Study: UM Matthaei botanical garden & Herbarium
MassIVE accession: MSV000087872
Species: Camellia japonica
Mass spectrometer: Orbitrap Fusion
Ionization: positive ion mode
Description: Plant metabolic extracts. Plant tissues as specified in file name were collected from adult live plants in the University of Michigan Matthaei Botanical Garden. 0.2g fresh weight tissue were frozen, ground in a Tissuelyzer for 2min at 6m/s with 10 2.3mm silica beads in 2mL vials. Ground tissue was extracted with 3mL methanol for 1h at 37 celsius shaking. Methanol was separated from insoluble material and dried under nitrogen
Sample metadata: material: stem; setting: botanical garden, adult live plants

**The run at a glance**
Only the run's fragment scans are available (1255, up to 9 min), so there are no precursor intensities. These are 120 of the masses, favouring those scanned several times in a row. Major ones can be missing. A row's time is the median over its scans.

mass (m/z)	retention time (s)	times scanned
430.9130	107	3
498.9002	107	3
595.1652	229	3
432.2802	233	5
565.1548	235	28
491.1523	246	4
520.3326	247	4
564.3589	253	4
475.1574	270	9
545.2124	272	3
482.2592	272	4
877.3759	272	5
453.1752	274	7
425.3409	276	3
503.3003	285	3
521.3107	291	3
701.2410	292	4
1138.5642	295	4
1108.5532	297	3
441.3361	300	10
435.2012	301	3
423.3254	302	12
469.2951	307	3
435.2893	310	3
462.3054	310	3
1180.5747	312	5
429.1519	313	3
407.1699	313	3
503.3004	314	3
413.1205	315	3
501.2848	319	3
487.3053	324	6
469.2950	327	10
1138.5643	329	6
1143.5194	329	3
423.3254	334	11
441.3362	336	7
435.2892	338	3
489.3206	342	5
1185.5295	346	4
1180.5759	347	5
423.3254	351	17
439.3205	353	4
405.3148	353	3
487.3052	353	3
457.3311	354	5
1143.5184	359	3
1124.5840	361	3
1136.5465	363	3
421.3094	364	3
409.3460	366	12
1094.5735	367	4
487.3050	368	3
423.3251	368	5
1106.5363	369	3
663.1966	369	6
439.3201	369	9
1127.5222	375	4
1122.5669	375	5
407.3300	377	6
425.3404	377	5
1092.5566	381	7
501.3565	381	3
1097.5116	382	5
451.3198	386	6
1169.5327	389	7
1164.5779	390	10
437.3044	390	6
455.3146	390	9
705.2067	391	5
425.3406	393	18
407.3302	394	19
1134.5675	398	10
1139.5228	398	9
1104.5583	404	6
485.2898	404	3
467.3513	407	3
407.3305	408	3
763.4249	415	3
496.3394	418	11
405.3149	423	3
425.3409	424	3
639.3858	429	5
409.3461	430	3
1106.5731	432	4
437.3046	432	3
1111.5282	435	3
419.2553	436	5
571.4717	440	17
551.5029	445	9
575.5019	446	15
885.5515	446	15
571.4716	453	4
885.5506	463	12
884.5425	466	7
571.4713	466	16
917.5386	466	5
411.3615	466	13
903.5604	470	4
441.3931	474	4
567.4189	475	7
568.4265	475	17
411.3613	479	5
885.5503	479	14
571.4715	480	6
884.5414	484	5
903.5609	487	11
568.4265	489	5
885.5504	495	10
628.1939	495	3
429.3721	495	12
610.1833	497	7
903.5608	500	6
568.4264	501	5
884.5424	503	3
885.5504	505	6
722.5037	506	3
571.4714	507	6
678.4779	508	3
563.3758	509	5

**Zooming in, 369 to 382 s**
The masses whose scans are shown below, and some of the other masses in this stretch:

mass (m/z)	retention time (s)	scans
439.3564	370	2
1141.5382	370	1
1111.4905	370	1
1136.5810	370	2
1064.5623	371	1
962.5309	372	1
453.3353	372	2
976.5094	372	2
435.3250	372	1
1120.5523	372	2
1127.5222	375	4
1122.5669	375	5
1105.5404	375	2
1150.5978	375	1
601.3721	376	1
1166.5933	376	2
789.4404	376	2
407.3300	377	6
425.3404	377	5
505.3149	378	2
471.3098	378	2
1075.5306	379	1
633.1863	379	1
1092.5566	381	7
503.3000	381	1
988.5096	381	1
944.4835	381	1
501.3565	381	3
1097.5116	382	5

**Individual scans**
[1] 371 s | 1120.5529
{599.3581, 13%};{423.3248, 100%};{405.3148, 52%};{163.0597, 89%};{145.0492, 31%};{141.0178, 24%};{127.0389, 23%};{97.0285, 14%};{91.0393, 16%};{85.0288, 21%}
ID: Likely formula C53H82O24 ([M+NH4]+, ion C53H86NO24+). Class: Prenol lipids.
Fragment ions: 423.3248 C29H43O2+ | 405.3148 C29H41O+ | 163.0597 C6H11O5+ | 145.0492 C6H9O4+ | 141.0178 C6H5O4+ | 127.0389 C6H7O3+ | 97.0285 C5H5O2+ | 91.0393 C3H7O3+ | 85.0288 C4H5O2+

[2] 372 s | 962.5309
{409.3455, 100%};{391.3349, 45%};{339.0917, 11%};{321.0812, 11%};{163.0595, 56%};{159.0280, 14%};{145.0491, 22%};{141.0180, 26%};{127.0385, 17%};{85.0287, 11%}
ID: Likely formula C47H76O19 ([M+NH4]+, ion C47H80NO19+).
Fragment ions: 409.3455 C29H45O+ | 391.3349 C29H43+ | 339.0917 C12H19O11+ | 321.0812 C12H17O10+ | 163.0595 C6H11O5+ | 159.0280 C6H7O5+ | 145.0491 C6H9O4+ | 141.0180 C6H5O4+ | 127.0385 C6H7O3+ | 85.0287 C4H5O2+

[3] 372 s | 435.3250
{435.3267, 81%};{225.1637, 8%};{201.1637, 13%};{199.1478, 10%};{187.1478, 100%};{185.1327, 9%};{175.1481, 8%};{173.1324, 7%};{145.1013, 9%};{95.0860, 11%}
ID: Composition C30H43O2+; not identified further.
Fragment ions: 435.3267 C30H43O2+ precursor | 225.1637 C17H21+ | 201.1637 C15H21+ | 199.1478 C15H19+ | 187.1478 C14H19+ | 185.1327 C14H17+ | 175.1481 C13H19+ | 173.1324 C13H17+ | 145.1013 C11H13+ | 95.0860 C7H11+

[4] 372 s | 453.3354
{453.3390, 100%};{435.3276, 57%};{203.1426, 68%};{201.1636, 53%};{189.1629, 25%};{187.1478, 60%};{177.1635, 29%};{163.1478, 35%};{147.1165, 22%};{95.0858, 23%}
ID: Composition C30H45O3+; not identified further. Class: Prenol lipids.
Fragment ions: 453.3390 C30H45O3+ precursor | 435.3276 C30H43O2+ (H2O lost) | 203.1426 C14H19O+ | 201.1636 C15H21+ | 187.1478 C14H19+ | 177.1635 C13H21+ | 163.1478 C12H19+ | 147.1165 C11H15+ | 95.0858 C7H11+

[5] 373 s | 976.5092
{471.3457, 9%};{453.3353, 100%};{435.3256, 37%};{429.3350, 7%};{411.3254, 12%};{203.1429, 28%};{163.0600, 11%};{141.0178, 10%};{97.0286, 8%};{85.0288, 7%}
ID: Likely formula C47H74O20 ([M+NH4]+, ion C47H78NO20+).
Fragment ions: 471.3457 C30H47O4+ | 453.3353 C30H45O3+ | 435.3256 C30H43O2+ | 429.3350 C28H45O3+ | 411.3254 C28H43O2+ | 203.1429 C14H19O+ | 163.0600 C6H11O5+ | 141.0178 C6H5O4+ | 97.0286 C5H5O2+ | 85.0288 C4H5O2+

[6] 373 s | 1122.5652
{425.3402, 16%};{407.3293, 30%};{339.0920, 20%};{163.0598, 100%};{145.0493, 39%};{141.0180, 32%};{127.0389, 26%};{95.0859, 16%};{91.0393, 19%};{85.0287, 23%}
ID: Likely formula C53H82O24 ([M+NH4]+, ion C53H86NO24+). Class: Prenol lipids. What was isolated is the M+2 isotope of that ion.

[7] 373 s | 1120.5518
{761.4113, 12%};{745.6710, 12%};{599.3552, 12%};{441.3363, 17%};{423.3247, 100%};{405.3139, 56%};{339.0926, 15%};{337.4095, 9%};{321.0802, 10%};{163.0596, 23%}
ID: Likely formula C53H82O24 ([M+NH4]+, ion C53H86NO24+).
Chance of each structure for C53H82O24 [M+NH4]+: CC1OC(OC(=O)C23CCC(C)(C)CC2C2=CCC4C5(C)CCC(OC6OC(C(=O)O)C(O)C(OC7OCC(O)C(O)C7O)C6OC6OC(CO)C(O)C(O)C6O)C(C)(C=O)C5CCC4(C)C2(C)CC3O)C(O)C(O)C1O (0.12) | CC1CC23C(=O)OC14C(=CCC1C5(C)CCC(OC6OC(C(=O)O)C(O)C(OC7OCC(O)C(O)C7O)C6OC6OC(CO)C(O)C(O)C6O)C(C)(C)C5CCC14C)C2CC(C)(C)CC3OC1OC(CO)C(O)C(O)C1O (0.05) | CC1(C)CCC2(C(=O)OC3OC(CO)C(O)C(O)C3O)CCC3(C)C(=CCC4C5(C)CCC(OC6OC(C(=O)O)C(OC7OC(CO)C(O)C7O)C(OC7OC(C(=O)O)C(O)C(O)C7O)C6O)C(C)(C)C5CCC43C)C2C1 (0.04) | CC1(C)CCC2(C(=O)OC3OC(COC4OC(CO)C(O)C(O)C4O)C(O)C(O)C3O)CCC3(C)C(=CC(=O)C4C5(C)CCC(OC6OC(C(=O)O)C(OC7OCC(O)C(O)C7O)C(O)C6O)C(C)(C)C5CCC43C)C2C1 (0.04) | something else (0.75)
Fragment ions: 761.4113 C41H61O13+ | 441.3363 C29H45O3+ | 423.3247 C29H43O2+ | 405.3139 C29H41O+ | 339.0926 C12H19O11+ | 163.0596 C6H11O5+

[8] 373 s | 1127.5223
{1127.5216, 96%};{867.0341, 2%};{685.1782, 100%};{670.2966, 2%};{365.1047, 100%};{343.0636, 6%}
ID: [M+Na]+ of C53H84O24; a weak lead is Camellidin II, CC1(C)CCC2C(=O)CC3(C)C(=CCC4C5(C)CCC(OC6OC(C(=O)O)C(O)C(OC7OC(CO)C(O)C(O)C7OC7OC(CO)C(O)C(O)C7O)C6OC6OC(CO)C(O)C(O)C6O)C(C)(C)C5CCC43C)C2(O)C1 or something close to it. Class: Organooxygen compounds.
Chance of each structure for C53H84O24 [M+Na]+: Camellidin II, CC1(C)CCC2C(=O)CC3(C)C(=CCC4C5(C)CCC(OC6OC(C(=O)O)C(O)C(OC7OC(CO)C(O)C(O)C7OC7OC(CO)C(O)C(O)C7O)C6OC6OC(CO)C(O)C(O)C6O)C(C)(C)C5CCC43C)C2(O)C1 (0.39) | Camellioside a, CC1(C)CCC2(O)C(=O)CC3(C)C(=CCC4C5(C)CCC(OC6OC(C(=O)O)C(O)C(OC7OC(CO)C(O)C(O)C7OC7OC(CO)C(O)C(O)C7O)C6OC6OC(CO)C(O)C(O)C6O)C(C)(C)C5CCC43C)C2C1 (0.16) | CC1(C)CCC2C(=O)CC3(C)C(=CCC4C5(C)CCC(OC6OC(C(=O)O)C(OC7OC(CO)C(O)C(O)C7OC7OC(CO)C(O)C(O)C7O)C(O)C6OC6OC(CO)C(O)C(O)C6O)C(C)(C)C5CCC43C)C2(O)C1 (0.07) | CC1(C)CCC2C(=O)CC3(C)C(=CCC4C5(C)CCC(OC6OC(C(=O)O)C(O)C(O)C6OC6OC(CO)C(OC7OC(CO)C(O)C(O)C7OC7OC(CO)C(O)C(O)C7O)C(O)C6O)C(C)(C)C5CCC43C)C2(O)C1 (0.06) | something else (0.32)
Fragment ions: 1127.5216 C53H84NaO24+ precursor | 685.1782 C24H38NaO21+ | 365.1047 C12H22NaO11+ | 343.0636 C12H16NaO10+

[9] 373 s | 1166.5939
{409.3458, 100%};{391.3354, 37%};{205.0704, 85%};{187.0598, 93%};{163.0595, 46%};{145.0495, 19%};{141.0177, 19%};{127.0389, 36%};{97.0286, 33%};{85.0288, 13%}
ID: Likely formula C55H88O25 ([M+NH4]+, ion C55H92NO25+). Class: Prenol lipids.
Fragment ions: 409.3458 C29H45O+ | 391.3354 C29H43+ | 205.0704 C8H13O6+ | 187.0598 C8H11O5+ | 163.0595 C6H11O5+ | 145.0495 C6H9O4+ | 141.0177 C6H5O4+ | 127.0389 C6H7O3+ | 97.0286 C5H5O2+ | 85.0288 C4H5O2+

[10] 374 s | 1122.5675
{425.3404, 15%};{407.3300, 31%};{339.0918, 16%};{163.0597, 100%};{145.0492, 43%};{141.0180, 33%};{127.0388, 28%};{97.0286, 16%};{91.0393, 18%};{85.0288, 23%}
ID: Appears at about the same time as scan 8, and together they fit one molecule, C53H84O24, as [M+Na]+ there and [M+NH4]+ here. The ion is then C53H88NO24+.
Chance of each structure for C53H84O24 [M+NH4]+: Camellidin II, CC1(C)CCC2C(=O)CC3(C)C(=CCC4C5(C)CCC(OC6OC(C(=O)O)C(O)C(OC7OC(CO)C(O)C(O)C7OC7OC(CO)C(O)C(O)C7O)C6OC6OC(CO)C(O)C(O)C6O)C(C)(C)C5CCC43C)C2(O)C1 (0.20) | Camellioside a, CC1(C)CCC2(O)C(=O)CC3(C)C(=CCC4C5(C)CCC(OC6OC(C(=O)O)C(O)C(OC7OC(CO)C(O)C(O)C7OC7OC(CO)C(O)C(O)C7O)C6OC6OC(CO)C(O)C(O)C6O)C(C)(C)C5CCC43C)C2C1 (0.16) | CC1(C)CCC2C(=O)CC3(C)C(=CCC4C5(C)CCC(OC6OC(C(=O)O)C(O)C(O)C6OC6OC(CO)C(OC7OC(CO)C(O)C(O)C7OC7OC(CO)C(O)C(O)C7O)C(O)C6O)C(C)(C)C5CCC43C)C2(O)C1 (0.06) | CC1(C)CCC2C(=O)CC3(C)C(=CCC4C5(C)CCC(OC6OC(C(=O)O)C(OC7OC(CO)C(O)C(O)C7OC7OC(CO)C(O)C(O)C7O)C(O)C6OC6OC(CO)C(O)C(O)C6O)C(C)(C)C5CCC43C)C2(O)C1 (0.03) | CC1(C)CC(OC2OCC(O)C(O)C2O)C2(C)CCC3(C)C(=CC(=O)C4C5(C)CCC(OC6OC(C(=O)O)C(O)C(O)C6OC6OC(CO)C(O)C(OC7OC(CO)C(O)C(O)C7O)C6O)C(C)(CO)C5CCC43C)C2C1 (0.03) | something else (0.52)
Fragment ions: 425.3404 C29H45O2+ | 407.3300 C29H43O+ | 339.0918 C12H19O11+ | 163.0597 C6H11O5+ | 145.0492 C6H9O4+ | 141.0180 C6H5O4+ | 127.0388 C6H7O3+ | 97.0286 C5H5O2+ | 91.0393 C3H7O3+ | 85.0288 C4H5O2+

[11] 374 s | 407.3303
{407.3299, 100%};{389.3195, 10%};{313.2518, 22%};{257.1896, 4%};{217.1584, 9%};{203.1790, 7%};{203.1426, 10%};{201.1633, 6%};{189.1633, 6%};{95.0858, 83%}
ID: Composition C29H43O+; not identified further. May be an in-source fragment.
Fragment ions: 407.3299 C29H43O+ precursor | 389.3195 C29H41+ (H2O lost) | 313.2518 C22H33O+ (C7H10 lost) | 257.1896 C18H25O+ (C11H18 lost) | 217.1584 C15H21O+ (C14H22 lost) | 203.1790 C15H23+ | 203.1426 C14H19O+ | 201.1633 C15H21+ | 189.1633 C14H21+ | 95.0858 C7H11+

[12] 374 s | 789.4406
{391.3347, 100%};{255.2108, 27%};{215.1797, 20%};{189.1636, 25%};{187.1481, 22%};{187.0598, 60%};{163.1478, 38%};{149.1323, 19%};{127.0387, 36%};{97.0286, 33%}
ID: Tentative composition C43H65O13+. Another ion of the same compound would help confirm this.
Fragment ions: 391.3347 C29H43+ | 255.2108 C19H27+ | 215.1797 C16H23+ | 189.1636 C14H21+ | 187.1481 C14H19+ | 187.0598 C8H11O5+ | 163.1478 C12H19+ | 149.1323 C11H17+ | 127.0387 C6H7O3+ | 97.0286 C5H5O2+

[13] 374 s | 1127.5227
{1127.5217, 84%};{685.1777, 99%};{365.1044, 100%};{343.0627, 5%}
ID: [M+Na]+ of C53H84O24; a weak lead is Camellidin II, CC1(C)CCC2C(=O)CC3(C)C(=CCC4C5(C)CCC(OC6OC(C(=O)O)C(O)C(OC7OC(CO)C(O)C(O)C7OC7OC(CO)C(O)C(O)C7O)C6OC6OC(CO)C(O)C(O)C6O)C(C)(C)C5CCC43C)C2(O)C1 or something close to it. Class: Organooxygen compounds.
Chance of each structure for C53H84O24 [M+Na]+: Camellidin II, CC1(C)CCC2C(=O)CC3(C)C(=CCC4C5(C)CCC(OC6OC(C(=O)O)C(O)C(OC7OC(CO)C(O)C(O)C7OC7OC(CO)C(O)C(O)C7O)C6OC6OC(CO)C(O)C(O)C6O)C(C)(C)C5CCC43C)C2(O)C1 (0.39) | Camellioside a, CC1(C)CCC2(O)C(=O)CC3(C)C(=CCC4C5(C)CCC(OC6OC(C(=O)O)C(O)C(OC7OC(CO)C(O)C(O)C7OC7OC(CO)C(O)C(O)C7O)C6OC6OC(CO)C(O)C(O)C6O)C(C)(C)C5CCC43C)C2C1 (0.16) | CC1(C)CCC2C(=O)CC3(C)C(=CCC4C5(C)CCC(OC6OC(C(=O)O)C(OC7OC(CO)C(O)C(O)C7OC7OC(CO)C(O)C(O)C7O)C(O)C6OC6OC(CO)C(O)C(O)C6O)C(C)(C)C5CCC43C)C2(O)C1 (0.07) | CC1(C)CCC2C(=O)CC3(C)C(=CCC4C5(C)CCC(OC6OC(C(=O)O)C(O)C(O)C6OC6OC(CO)C(OC7OC(CO)C(O)C(O)C7OC7OC(CO)C(O)C(O)C7O)C(O)C6O)C(C)(C)C5CCC43C)C2(O)C1 (0.06) | something else (0.32)
Fragment ions: 1127.5217 C53H84NaO24+ precursor | 685.1777 C24H38NaO21+ | 365.1044 C12H22NaO11+ | 343.0627 C12H16NaO10+

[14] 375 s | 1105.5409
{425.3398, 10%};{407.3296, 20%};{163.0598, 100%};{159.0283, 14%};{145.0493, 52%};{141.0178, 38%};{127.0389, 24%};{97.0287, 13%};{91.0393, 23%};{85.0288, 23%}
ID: Elutes with scan 8, and together they fit one molecule, C53H84O24, as [M+Na]+ there and [M+H]+ here. Without that clue: [M+H]+ of C53H84O24; a weak lead is Camellioside a, CC1(C)CCC2(O)C(=O)CC3(C)C(=CCC4C5(C)CCC(OC6OC(C(=O)O)C(O)C(OC7OC(CO)C(O)C(O)C7OC7OC(CO)C(O)C(O)C7O)C6OC6OC(CO)C(O)C(O)C6O)C(C)(C)C5CCC43C)C2C1 or something close to it.
Chance of each structure for C53H84O24 [M+H]+: Camellioside a, CC1(C)CCC2(O)C(=O)CC3(C)C(=CCC4C5(C)CCC(OC6OC(C(=O)O)C(O)C(OC7OC(CO)C(O)C(O)C7OC7OC(CO)C(O)C(O)C7O)C6OC6OC(CO)C(O)C(O)C6O)C(C)(C)C5CCC43C)C2C1 (0.13) | Camellidin II, CC1(C)CCC2C(=O)CC3(C)C(=CCC4C5(C)CCC(OC6OC(C(=O)O)C(O)C(OC7OC(CO)C(O)C(O)C7OC7OC(CO)C(O)C(O)C7O)C6OC6OC(CO)C(O)C(O)C6O)C(C)(C)C5CCC43C)C2(O)C1 (0.13) | something else (0.74)
Fragment ions: 425.3398 C29H45O2+ | 407.3296 C29H43O+ | 163.0598 C6H11O5+ | 159.0283 C6H7O5+ | 145.0493 C6H9O4+ | 141.0178 C6H5O4+ | 127.0389 C6H7O3+ | 97.0287 C5H5O2+ | 91.0393 C3H7O3+ | 85.0288 C4H5O2+

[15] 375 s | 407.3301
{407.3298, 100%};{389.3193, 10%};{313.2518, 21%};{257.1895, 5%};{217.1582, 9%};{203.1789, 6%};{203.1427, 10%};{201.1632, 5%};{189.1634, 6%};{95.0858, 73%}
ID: Composition C29H43O+; not identified further.
Fragment ions: 407.3298 C29H43O+ precursor | 389.3193 C29H41+ (H2O lost) | 313.2518 C22H33O+ (C7H10 lost) | 257.1895 C18H25O+ (C11H18 lost) | 217.1582 C15H21O+ (C14H22 lost) | 203.1789 C15H23+ | 203.1427 C14H19O+ | 201.1632 C15H21+ | 189.1634 C14H21+ | 95.0858 C7H11+

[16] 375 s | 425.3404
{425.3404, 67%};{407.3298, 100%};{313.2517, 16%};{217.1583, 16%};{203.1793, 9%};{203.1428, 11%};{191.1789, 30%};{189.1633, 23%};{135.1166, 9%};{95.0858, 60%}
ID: Composition C29H45O2+; not identified further.
Fragment ions: 425.3404 C29H45O2+ precursor | 407.3298 C29H43O+ (H2O lost) | 313.2517 C22H33O+ (C7H12O lost) | 217.1583 C15H21O+ | 203.1793 C15H23+ | 203.1428 C14H19O+ | 191.1789 C14H23+ | 189.1633 C14H21+ | 135.1166 C10H15+ | 95.0858 C7H11+

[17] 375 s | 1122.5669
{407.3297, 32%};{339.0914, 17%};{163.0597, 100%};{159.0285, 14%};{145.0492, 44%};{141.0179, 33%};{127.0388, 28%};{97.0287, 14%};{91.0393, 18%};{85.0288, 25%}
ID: Appears at about the same time as scan 8, and together they fit one molecule, C53H84O24, as [M+Na]+ there and [M+NH4]+ here. Without that clue: Likely formula C53H82O24 ([M+NH4]+, ion C53H86NO24+). What was isolated is the M+2 isotope of that ion.

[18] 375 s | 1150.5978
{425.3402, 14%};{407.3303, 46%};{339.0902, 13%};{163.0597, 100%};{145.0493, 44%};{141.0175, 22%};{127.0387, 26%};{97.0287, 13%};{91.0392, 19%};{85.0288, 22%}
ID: [M+NH4]+ of C55H88O24; a weak lead is COC(=O)C1OC(OC2CCC3(C)C(CCC4(C)C3CC=C3C5CC(C)(C)CCC5(C(=O)OC5OC(CO)C(O)C(O)C5O)CCC34C)C2(C)C)C(OC2OC(CO)C(O)C(O)C2O)C(OC2OC(CO)C(O)C(O)C2O)C1O or something close to it. Class: Prenol lipids.
Fragment ions: 425.3402 C29H45O2+ | 407.3303 C29H43O+ | 339.0902 C22H13NO3+• | 163.0597 C6H11O5+ | 145.0493 C6H9O4+ | 141.0175 C6H5O4+ | 127.0387 C6H7O3+ | 97.0287 C5H5O2+ | 91.0392 C3H7O3+ | 85.0288 C4H5O2+

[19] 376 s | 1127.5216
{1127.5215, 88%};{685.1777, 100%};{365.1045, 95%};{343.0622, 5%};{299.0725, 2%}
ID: [M+Na]+ of C53H84O24; a weak lead is Camellidin II, CC1(C)CCC2C(=O)CC3(C)C(=CCC4C5(C)CCC(OC6OC(C(=O)O)C(O)C(OC7OC(CO)C(O)C(O)C7OC7OC(CO)C(O)C(O)C7O)C6OC6OC(CO)C(O)C(O)C6O)C(C)(C)C5CCC43C)C2(O)C1 or something close to it. Class: Organooxygen compounds.
Chance of each structure for C53H84O24 [M+Na]+: Camellidin II, CC1(C)CCC2C(=O)CC3(C)C(=CCC4C5(C)CCC(OC6OC(C(=O)O)C(O)C(OC7OC(CO)C(O)C(O)C7OC7OC(CO)C(O)C(O)C7O)C6OC6OC(CO)C(O)C(O)C6O)C(C)(C)C5CCC43C)C2(O)C1 (0.39) | Camellioside a, CC1(C)CCC2(O)C(=O)CC3(C)C(=CCC4C5(C)CCC(OC6OC(C(=O)O)C(O)C(OC7OC(CO)C(O)C(O)C7OC7OC(CO)C(O)C(O)C7O)C6OC6OC(CO)C(O)C(O)C6O)C(C)(C)C5CCC43C)C2C1 (0.16) | CC1(C)CCC2C(=O)CC3(C)C(=CCC4C5(C)CCC(OC6OC(C(=O)O)C(OC7OC(CO)C(O)C(O)C7OC7OC(CO)C(O)C(O)C7O)C(O)C6OC6OC(CO)C(O)C(O)C6O)C(C)(C)C5CCC43C)C2(O)C1 (0.07) | CC1(C)CCC2C(=O)CC3(C)C(=CCC4C5(C)CCC(OC6OC(C(=O)O)C(O)C(O)C6OC6OC(CO)C(OC7OC(CO)C(O)C(O)C7OC7OC(CO)C(O)C(O)C7O)C(O)C6O)C(C)(C)C5CCC43C)C2(O)C1 (0.06) | something else (0.32)
Fragment ions: 1127.5215 C53H84NaO24+ precursor | 685.1777 C24H38NaO21+ | 365.1045 C12H22NaO11+

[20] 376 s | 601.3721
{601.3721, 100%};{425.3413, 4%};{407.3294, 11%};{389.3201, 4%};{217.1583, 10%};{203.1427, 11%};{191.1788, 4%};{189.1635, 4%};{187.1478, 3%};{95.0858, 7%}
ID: Composition C35H53O8+; not identified further.
Fragment ions: 601.3721 C35H53O8+ precursor | 425.3413 C29H45O2+ (C6H8O6 lost) | 407.3294 C29H43O+ (C6H10O7 lost) | 389.3201 C29H41+ | 217.1583 C15H21O+ | 203.1427 C14H19O+ | 191.1788 C14H23+ | 189.1635 C14H21+ | 187.1478 C14H19+ | 95.0858 C7H11+

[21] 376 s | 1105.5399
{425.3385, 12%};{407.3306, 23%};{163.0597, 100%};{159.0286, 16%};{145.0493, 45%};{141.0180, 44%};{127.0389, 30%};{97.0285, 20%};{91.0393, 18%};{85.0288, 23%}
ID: Appears at about the same time as scan 8, and together they fit one molecule, C53H84O24, as [M+Na]+ there and [M+H]+ here. Without that clue: [M+H]+ of C53H84O24; a weak lead is Camellioside a, CC1(C)CCC2(O)C(=O)CC3(C)C(=CCC4C5(C)CCC(OC6OC(C(=O)O)C(O)C(OC7OC(CO)C(O)C(O)C7OC7OC(CO)C(O)C(O)C7O)C6OC6OC(CO)C(O)C(O)C6O)C(C)(C)C5CCC43C)C2C1 or something close to it.
Chance of each structure for C53H84O24 [M+H]+: Camellioside a, CC1(C)CCC2(O)C(=O)CC3(C)C(=CCC4C5(C)CCC(OC6OC(C(=O)O)C(O)C(OC7OC(CO)C(O)C(O)C7OC7OC(CO)C(O)C(O)C7O)C6OC6OC(CO)C(O)C(O)C6O)C(C)(C)C5CCC43C)C2C1 (0.13) | Camellidin II, CC1(C)CCC2C(=O)CC3(C)C(=CCC4C5(C)CCC(OC6OC(C(=O)O)C(O)C(OC7OC(CO)C(O)C(O)C7OC7OC(CO)C(O)C(O)C7O)C6OC6OC(CO)C(O)C(O)C6O)C(C)(C)C5CCC43C)C2(O)C1 (0.13) | something else (0.74)
Fragment ions: 407.3306 C29H43O+ | 163.0597 C6H11O5+ | 159.0286 C6H7O5+ | 145.0493 C6H9O4+ | 141.0180 C6H5O4+ | 127.0389 C6H7O3+ | 97.0285 C5H5O2+ | 91.0393 C3H7O3+ | 85.0288 C4H5O2+

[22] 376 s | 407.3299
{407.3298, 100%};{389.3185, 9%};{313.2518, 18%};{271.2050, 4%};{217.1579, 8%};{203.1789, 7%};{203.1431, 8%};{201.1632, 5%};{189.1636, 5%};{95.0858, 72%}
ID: Composition C29H43O+; not identified further.
Fragment ions: 407.3298 C29H43O+ precursor | 313.2518 C22H33O+ (C7H10 lost) | 271.2050 C19H27O+ (C10H16 lost) | 217.1579 C15H21O+ (C14H22 lost) | 203.1789 C15H23+ | 203.1431 C14H19O+ | 201.1632 C15H21+ | 189.1636 C14H21+ | 95.0858 C7H11+

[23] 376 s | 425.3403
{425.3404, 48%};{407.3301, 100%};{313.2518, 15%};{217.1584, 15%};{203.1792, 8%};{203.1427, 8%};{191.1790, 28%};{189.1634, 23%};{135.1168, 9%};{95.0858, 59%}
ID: Composition C29H45O2+; not identified further.
Fragment ions: 425.3404 C29H45O2+ precursor | 407.3301 C29H43O+ (H2O lost) | 313.2518 C22H33O+ (C7H12O lost) | 217.1584 C15H21O+ | 203.1792 C15H23+ | 203.1427 C14H19O+ | 191.1790 C14H23+ | 189.1634 C14H21+ | 135.1168 C10H15+ | 95.0858 C7H11+

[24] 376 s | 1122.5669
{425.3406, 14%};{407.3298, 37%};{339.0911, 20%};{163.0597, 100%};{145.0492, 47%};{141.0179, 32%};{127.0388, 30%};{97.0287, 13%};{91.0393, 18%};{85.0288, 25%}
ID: Comes out with scan 8, and together they fit one molecule, C53H84O24, as [M+Na]+ there and [M+NH4]+ here. Without that clue: Likely formula C53H82O24 ([M+NH4]+, ion C53H86NO24+). What was isolated is the M+2 isotope of that ion.

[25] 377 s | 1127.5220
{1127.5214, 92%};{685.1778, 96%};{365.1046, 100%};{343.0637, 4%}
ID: [M+Na]+ of C53H84O24; a weak lead is Camellidin II, CC1(C)CCC2C(=O)CC3(C)C(=CCC4C5(C)CCC(OC6OC(C(=O)O)C(O)C(OC7OC(CO)C(O)C(O)C7OC7OC(CO)C(O)C(O)C7O)C6OC6OC(CO)C(O)C(O)C6O)C(C)(C)C5CCC43C)C2(O)C1 or something close to it. Class: Organooxygen compounds.
Chance of each structure for C53H84O24 [M+Na]+: Camellidin II, CC1(C)CCC2C(=O)CC3(C)C(=CCC4C5(C)CCC(OC6OC(C(=O)O)C(O)C(OC7OC(CO)C(O)C(O)C7OC7OC(CO)C(O)C(O)C7O)C6OC6OC(CO)C(O)C(O)C6O)C(C)(C)C5CCC43C)C2(O)C1 (0.39) | Camellioside a, CC1(C)CCC2(O)C(=O)CC3(C)C(=CCC4C5(C)CCC(OC6OC(C(=O)O)C(O)C(OC7OC(CO)C(O)C(O)C7OC7OC(CO)C(O)C(O)C7O)C6OC6OC(CO)C(O)C(O)C6O)C(C)(C)C5CCC43C)C2C1 (0.16) | CC1(C)CCC2C(=O)CC3(C)C(=CCC4C5(C)CCC(OC6OC(C(=O)O)C(OC7OC(CO)C(O)C(O)C7OC7OC(CO)C(O)C(O)C7O)C(O)C6OC6OC(CO)C(O)C(O)C6O)C(C)(C)C5CCC43C)C2(O)C1 (0.07) | CC1(C)CCC2C(=O)CC3(C)C(=CCC4C5(C)CCC(OC6OC(C(=O)O)C(O)C(O)C6OC6OC(CO)C(OC7OC(CO)C(O)C(O)C7OC7OC(CO)C(O)C(O)C7O)C(O)C6O)C(C)(C)C5CCC43C)C2(O)C1 (0.06) | something else (0.32)
Fragment ions: 1127.5214 C53H84NaO24+ precursor | 685.1778 C24H38NaO21+ | 365.1046 C12H22NaO11+ | 343.0637 C12H16NaO10+

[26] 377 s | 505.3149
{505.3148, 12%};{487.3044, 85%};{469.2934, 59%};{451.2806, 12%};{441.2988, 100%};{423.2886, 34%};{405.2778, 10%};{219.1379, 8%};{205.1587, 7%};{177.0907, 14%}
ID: Likely formula C29H44O7 ([M+H]+, ion C29H45O7+).
Fragment ions: 505.3148 C29H45O7+ precursor | 487.3044 C29H43O6+ (H2O lost) | 469.2934 C29H41O5+ (2 H2O lost) | 441.2988 C28H41O4+ (CH2O2 + H2O lost) | 423.2886 C28H39O3+ | 405.2778 C28H37O2+ | 219.1379 C14H19O2+ | 205.1587 C14H21O+ | 177.0907 C11H13O2+

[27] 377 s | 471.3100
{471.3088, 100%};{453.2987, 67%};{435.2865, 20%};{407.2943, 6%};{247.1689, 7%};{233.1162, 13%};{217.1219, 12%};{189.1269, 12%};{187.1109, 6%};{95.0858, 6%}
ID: Composition C29H43O5+; not identified further.
Fragment ions: 471.3088 C29H43O5+ precursor | 453.2987 C29H41O4+ (H2O lost) | 407.2943 C28H39O2+ (CH2O2 + H2O lost) | 247.1689 C16H23O2+ | 217.1219 C14H17O2+ | 189.1269 C13H17O+ | 95.0858 C7H11+

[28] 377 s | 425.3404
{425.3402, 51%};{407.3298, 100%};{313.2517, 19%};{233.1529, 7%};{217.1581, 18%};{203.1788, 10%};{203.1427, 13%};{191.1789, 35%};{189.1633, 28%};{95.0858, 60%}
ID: Composition C29H45O2+; not identified further.
Fragment ions: 425.3402 C29H45O2+ precursor | 407.3298 C29H43O+ (H2O lost) | 313.2517 C22H33O+ (C7H12O lost) | 233.1529 C15H21O2+ (C14H24 lost) | 217.1581 C15H21O+ | 203.1788 C15H23+ | 203.1427 C14H19O+ | 191.1789 C14H23+ | 189.1633 C14H21+ | 95.0858 C7H11+

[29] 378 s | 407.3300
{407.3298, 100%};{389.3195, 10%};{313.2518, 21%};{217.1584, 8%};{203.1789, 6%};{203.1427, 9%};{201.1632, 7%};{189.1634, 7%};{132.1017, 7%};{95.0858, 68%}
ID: Composition C29H43O+; not identified further.
Fragment ions: 407.3298 C29H43O+ precursor | 389.3195 C29H41+ (H2O lost) | 313.2518 C22H33O+ (C7H10 lost) | 217.1584 C15H21O+ (C14H22 lost) | 203.1789 C15H23+ | 203.1427 C14H19O+ | 201.1632 C15H21+ | 189.1634 C14H21+ | 95.0858 C7H11+

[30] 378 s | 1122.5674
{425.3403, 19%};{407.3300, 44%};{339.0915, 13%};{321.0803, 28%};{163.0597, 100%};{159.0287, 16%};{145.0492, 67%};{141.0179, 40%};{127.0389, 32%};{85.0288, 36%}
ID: Elutes with scan 8, and together they fit one molecule, C53H84O24, as [M+Na]+ there and [M+NH4]+ here. That would make the ion C53H88NO24+.
Fragment ions: 425.3403 C29H45O2+ | 407.3300 C29H43O+ | 339.0915 C12H19O11+ | 163.0597 C6H11O5+ | 159.0287 C6H7O5+ | 145.0492 C6H9O4+ | 141.0179 C6H5O4+ | 127.0389 C6H7O3+ | 85.0288 C4H5O2+

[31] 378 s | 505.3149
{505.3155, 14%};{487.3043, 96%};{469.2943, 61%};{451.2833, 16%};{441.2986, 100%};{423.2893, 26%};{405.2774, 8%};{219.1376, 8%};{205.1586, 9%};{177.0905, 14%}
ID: Likely formula C29H44O7 ([M+H]+, ion C29H45O7+).
Fragment ions: 505.3155 C29H45O7+ precursor | 487.3043 C29H43O6+ (H2O lost) | 469.2943 C29H41O5+ (2 H2O lost) | 451.2833 C29H39O4+ (3 H2O lost) | 441.2986 C28H41O4+ (CH2O2 + H2O lost) | 423.2893 C28H39O3+ | 405.2774 C28H37O2+ | 219.1376 C14H19O2+ | 205.1586 C14H21O+ | 177.0905 C11H13O2+

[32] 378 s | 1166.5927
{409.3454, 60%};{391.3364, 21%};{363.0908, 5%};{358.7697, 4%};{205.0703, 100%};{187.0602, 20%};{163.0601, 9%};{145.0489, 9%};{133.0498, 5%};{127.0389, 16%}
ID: Likely formula C55H88O25 ([M+NH4]+, ion C55H92NO25+). Class: Prenol lipids.
Fragment ions: 409.3454 C29H45O+ | 391.3364 C29H43+ | 363.0908 C14H19O11+ | 205.0703 C8H13O6+ | 187.0602 C8H11O5+ | 163.0601 C6H11O5+ | 145.0489 C6H9O4+ | 133.0498 C5H9O4+ | 127.0389 C6H7O3+

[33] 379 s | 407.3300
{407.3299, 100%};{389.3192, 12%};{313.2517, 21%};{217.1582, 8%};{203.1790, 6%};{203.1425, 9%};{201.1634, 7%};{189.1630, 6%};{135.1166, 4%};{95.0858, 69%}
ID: Composition C29H43O+; not identified further.
Fragment ions: 407.3299 C29H43O+ precursor | 389.3192 C29H41+ (H2O lost) | 313.2517 C22H33O+ (C7H10 lost) | 217.1582 C15H21O+ (C14H22 lost) | 203.1790 C15H23+ | 203.1425 C14H19O+ | 201.1634 C15H21+ | 189.1630 C14H21+ | 135.1166 C10H15+ | 95.0858 C7H11+

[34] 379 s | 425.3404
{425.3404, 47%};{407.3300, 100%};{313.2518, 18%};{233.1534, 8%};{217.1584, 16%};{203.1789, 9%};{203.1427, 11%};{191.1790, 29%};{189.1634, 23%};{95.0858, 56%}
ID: Composition C29H45O2+; not identified further.
Fragment ions: 425.3404 C29H45O2+ precursor | 407.3300 C29H43O+ (H2O lost) | 313.2518 C22H33O+ (C7H12O lost) | 233.1534 C15H21O2+ (C14H24 lost) | 217.1584 C15H21O+ | 203.1789 C15H23+ | 203.1427 C14H19O+ | 191.1790 C14H23+ | 189.1634 C14H21+ | 95.0858 C7H11+

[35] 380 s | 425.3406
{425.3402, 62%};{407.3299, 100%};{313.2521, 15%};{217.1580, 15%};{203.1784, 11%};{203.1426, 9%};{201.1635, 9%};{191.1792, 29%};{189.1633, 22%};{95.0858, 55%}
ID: Composition C29H45O2+; not identified further.
Fragment ions: 425.3402 C29H45O2+ precursor | 407.3299 C29H43O+ (H2O lost) | 313.2521 C22H33O+ (C7H12O lost) | 217.1580 C15H21O+ | 203.1426 C14H19O+ | 201.1635 C15H21+ | 191.1792 C14H23+ | 189.1633 C14H21+ | 95.0858 C7H11+

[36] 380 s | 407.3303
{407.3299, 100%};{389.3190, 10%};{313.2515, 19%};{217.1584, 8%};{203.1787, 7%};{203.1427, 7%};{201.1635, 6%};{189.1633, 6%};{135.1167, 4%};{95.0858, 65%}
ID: Composition C29H43O+; not identified further.
Fragment ions: 407.3299 C29H43O+ precursor | 389.3190 C29H41+ (H2O lost) | 313.2515 C22H33O+ (C7H10 lost) | 217.1584 C15H21O+ (C14H22 lost) | 203.1787 C15H23+ | 203.1427 C14H19O+ | 201.1635 C15H21+ | 189.1633 C14H21+ | 135.1167 C10H15+ | 95.0858 C7H11+

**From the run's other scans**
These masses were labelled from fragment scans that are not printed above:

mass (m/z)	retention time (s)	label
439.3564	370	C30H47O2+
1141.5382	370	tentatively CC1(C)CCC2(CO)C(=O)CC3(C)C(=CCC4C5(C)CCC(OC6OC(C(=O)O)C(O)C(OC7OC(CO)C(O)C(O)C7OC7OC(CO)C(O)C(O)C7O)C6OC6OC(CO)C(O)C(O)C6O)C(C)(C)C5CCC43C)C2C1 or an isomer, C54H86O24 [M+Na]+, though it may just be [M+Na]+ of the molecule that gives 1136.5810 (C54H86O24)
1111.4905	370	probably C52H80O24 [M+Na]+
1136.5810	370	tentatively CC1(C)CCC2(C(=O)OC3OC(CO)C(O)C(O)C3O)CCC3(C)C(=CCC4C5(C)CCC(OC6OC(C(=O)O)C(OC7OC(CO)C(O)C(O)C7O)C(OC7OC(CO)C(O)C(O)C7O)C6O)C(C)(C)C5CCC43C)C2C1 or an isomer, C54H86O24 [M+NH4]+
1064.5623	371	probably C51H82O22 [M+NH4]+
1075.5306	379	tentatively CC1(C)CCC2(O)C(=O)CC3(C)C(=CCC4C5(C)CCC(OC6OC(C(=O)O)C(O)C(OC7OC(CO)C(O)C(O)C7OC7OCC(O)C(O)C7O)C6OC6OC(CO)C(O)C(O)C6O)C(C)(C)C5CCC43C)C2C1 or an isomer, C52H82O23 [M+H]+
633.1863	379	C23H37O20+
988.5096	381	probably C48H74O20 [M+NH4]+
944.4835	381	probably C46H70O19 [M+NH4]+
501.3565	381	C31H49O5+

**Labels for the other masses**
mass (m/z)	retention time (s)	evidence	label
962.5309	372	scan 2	probably C47H76O19 [M+NH4]+
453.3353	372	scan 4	C30H45O3+
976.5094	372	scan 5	probably C47H74O20 [M+NH4]+
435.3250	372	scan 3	C30H43O2+
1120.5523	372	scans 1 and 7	probably C53H82O24 [M+NH4]+
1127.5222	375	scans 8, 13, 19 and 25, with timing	tentatively Camellidin II or an isomer, C53H84O24 [M+Na]+, though it may just be [M+Na]+ of the molecule that gives 1105.5404 (tentatively Camellioside a or an isomer)
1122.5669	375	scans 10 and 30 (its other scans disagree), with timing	probably [M+NH4]+ of the molecule that gives 1105.5404 (tentatively Camellioside a or an isomer)
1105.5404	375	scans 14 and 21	tentatively Camellioside a or an isomer, C53H84O24 [M+H]+
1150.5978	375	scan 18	tentatively COC(=O)C1OC(OC2CCC3(C)C(CCC4(C)C3CC=C3C5CC(C)(C)CCC5(C(=O)OC5OC(CO)C(O)C(O)C5O)CCC34C)C2(C)C)C(OC2OC(CO)C(O)C(O)C2O)C(OC2OC(CO)C(O)C(O)C2O)C1O or an isomer, C55H88O24 [M+NH4]+
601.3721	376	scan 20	C35H53O8+
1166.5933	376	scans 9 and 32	probably C55H88O25 [M+NH4]+
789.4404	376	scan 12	tentatively C43H65O13+
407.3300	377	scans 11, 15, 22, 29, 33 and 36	C29H43O+
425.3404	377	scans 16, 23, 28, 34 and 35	C29H45O2+
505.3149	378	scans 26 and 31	probably C29H44O7 [M+H]+
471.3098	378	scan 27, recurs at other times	C29H43O5+ (perhaps background, or a peak's tail)
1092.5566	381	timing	probably [M+NH4]+ of the molecule that gives 1075.5306 (C52H82O23)
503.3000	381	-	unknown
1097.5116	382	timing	probably [M+Na]+ of the molecule that gives 1075.5306 (C52H82O23)

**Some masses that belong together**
- At 375 s, 2 masses probably come from one molecule, tentatively Camellioside a or an isomer (C53H84O24): 1105.5404 [M+H]+ and 1122.5669 [M+NH4]+.
- At 379 s, 3 masses probably come from one molecule, tentatively CC1(C)CCC2(O)C(=O)CC3(C)C(=CCC4C5(C)CCC(OC6OC(C(=O)O)C(O)C(OC7OC(CO)C(O)C(O)C7OC7OCC(O)C(O)C7O)C6OC6OC(CO)C(O)C(O)C6O)C(C)(C)C5CCC43C)C2C1 or an isomer (C52H82O23): 1075.5306 [M+H]+, 1097.5116 [M+Na]+ and 1092.5566 [M+NH4]+.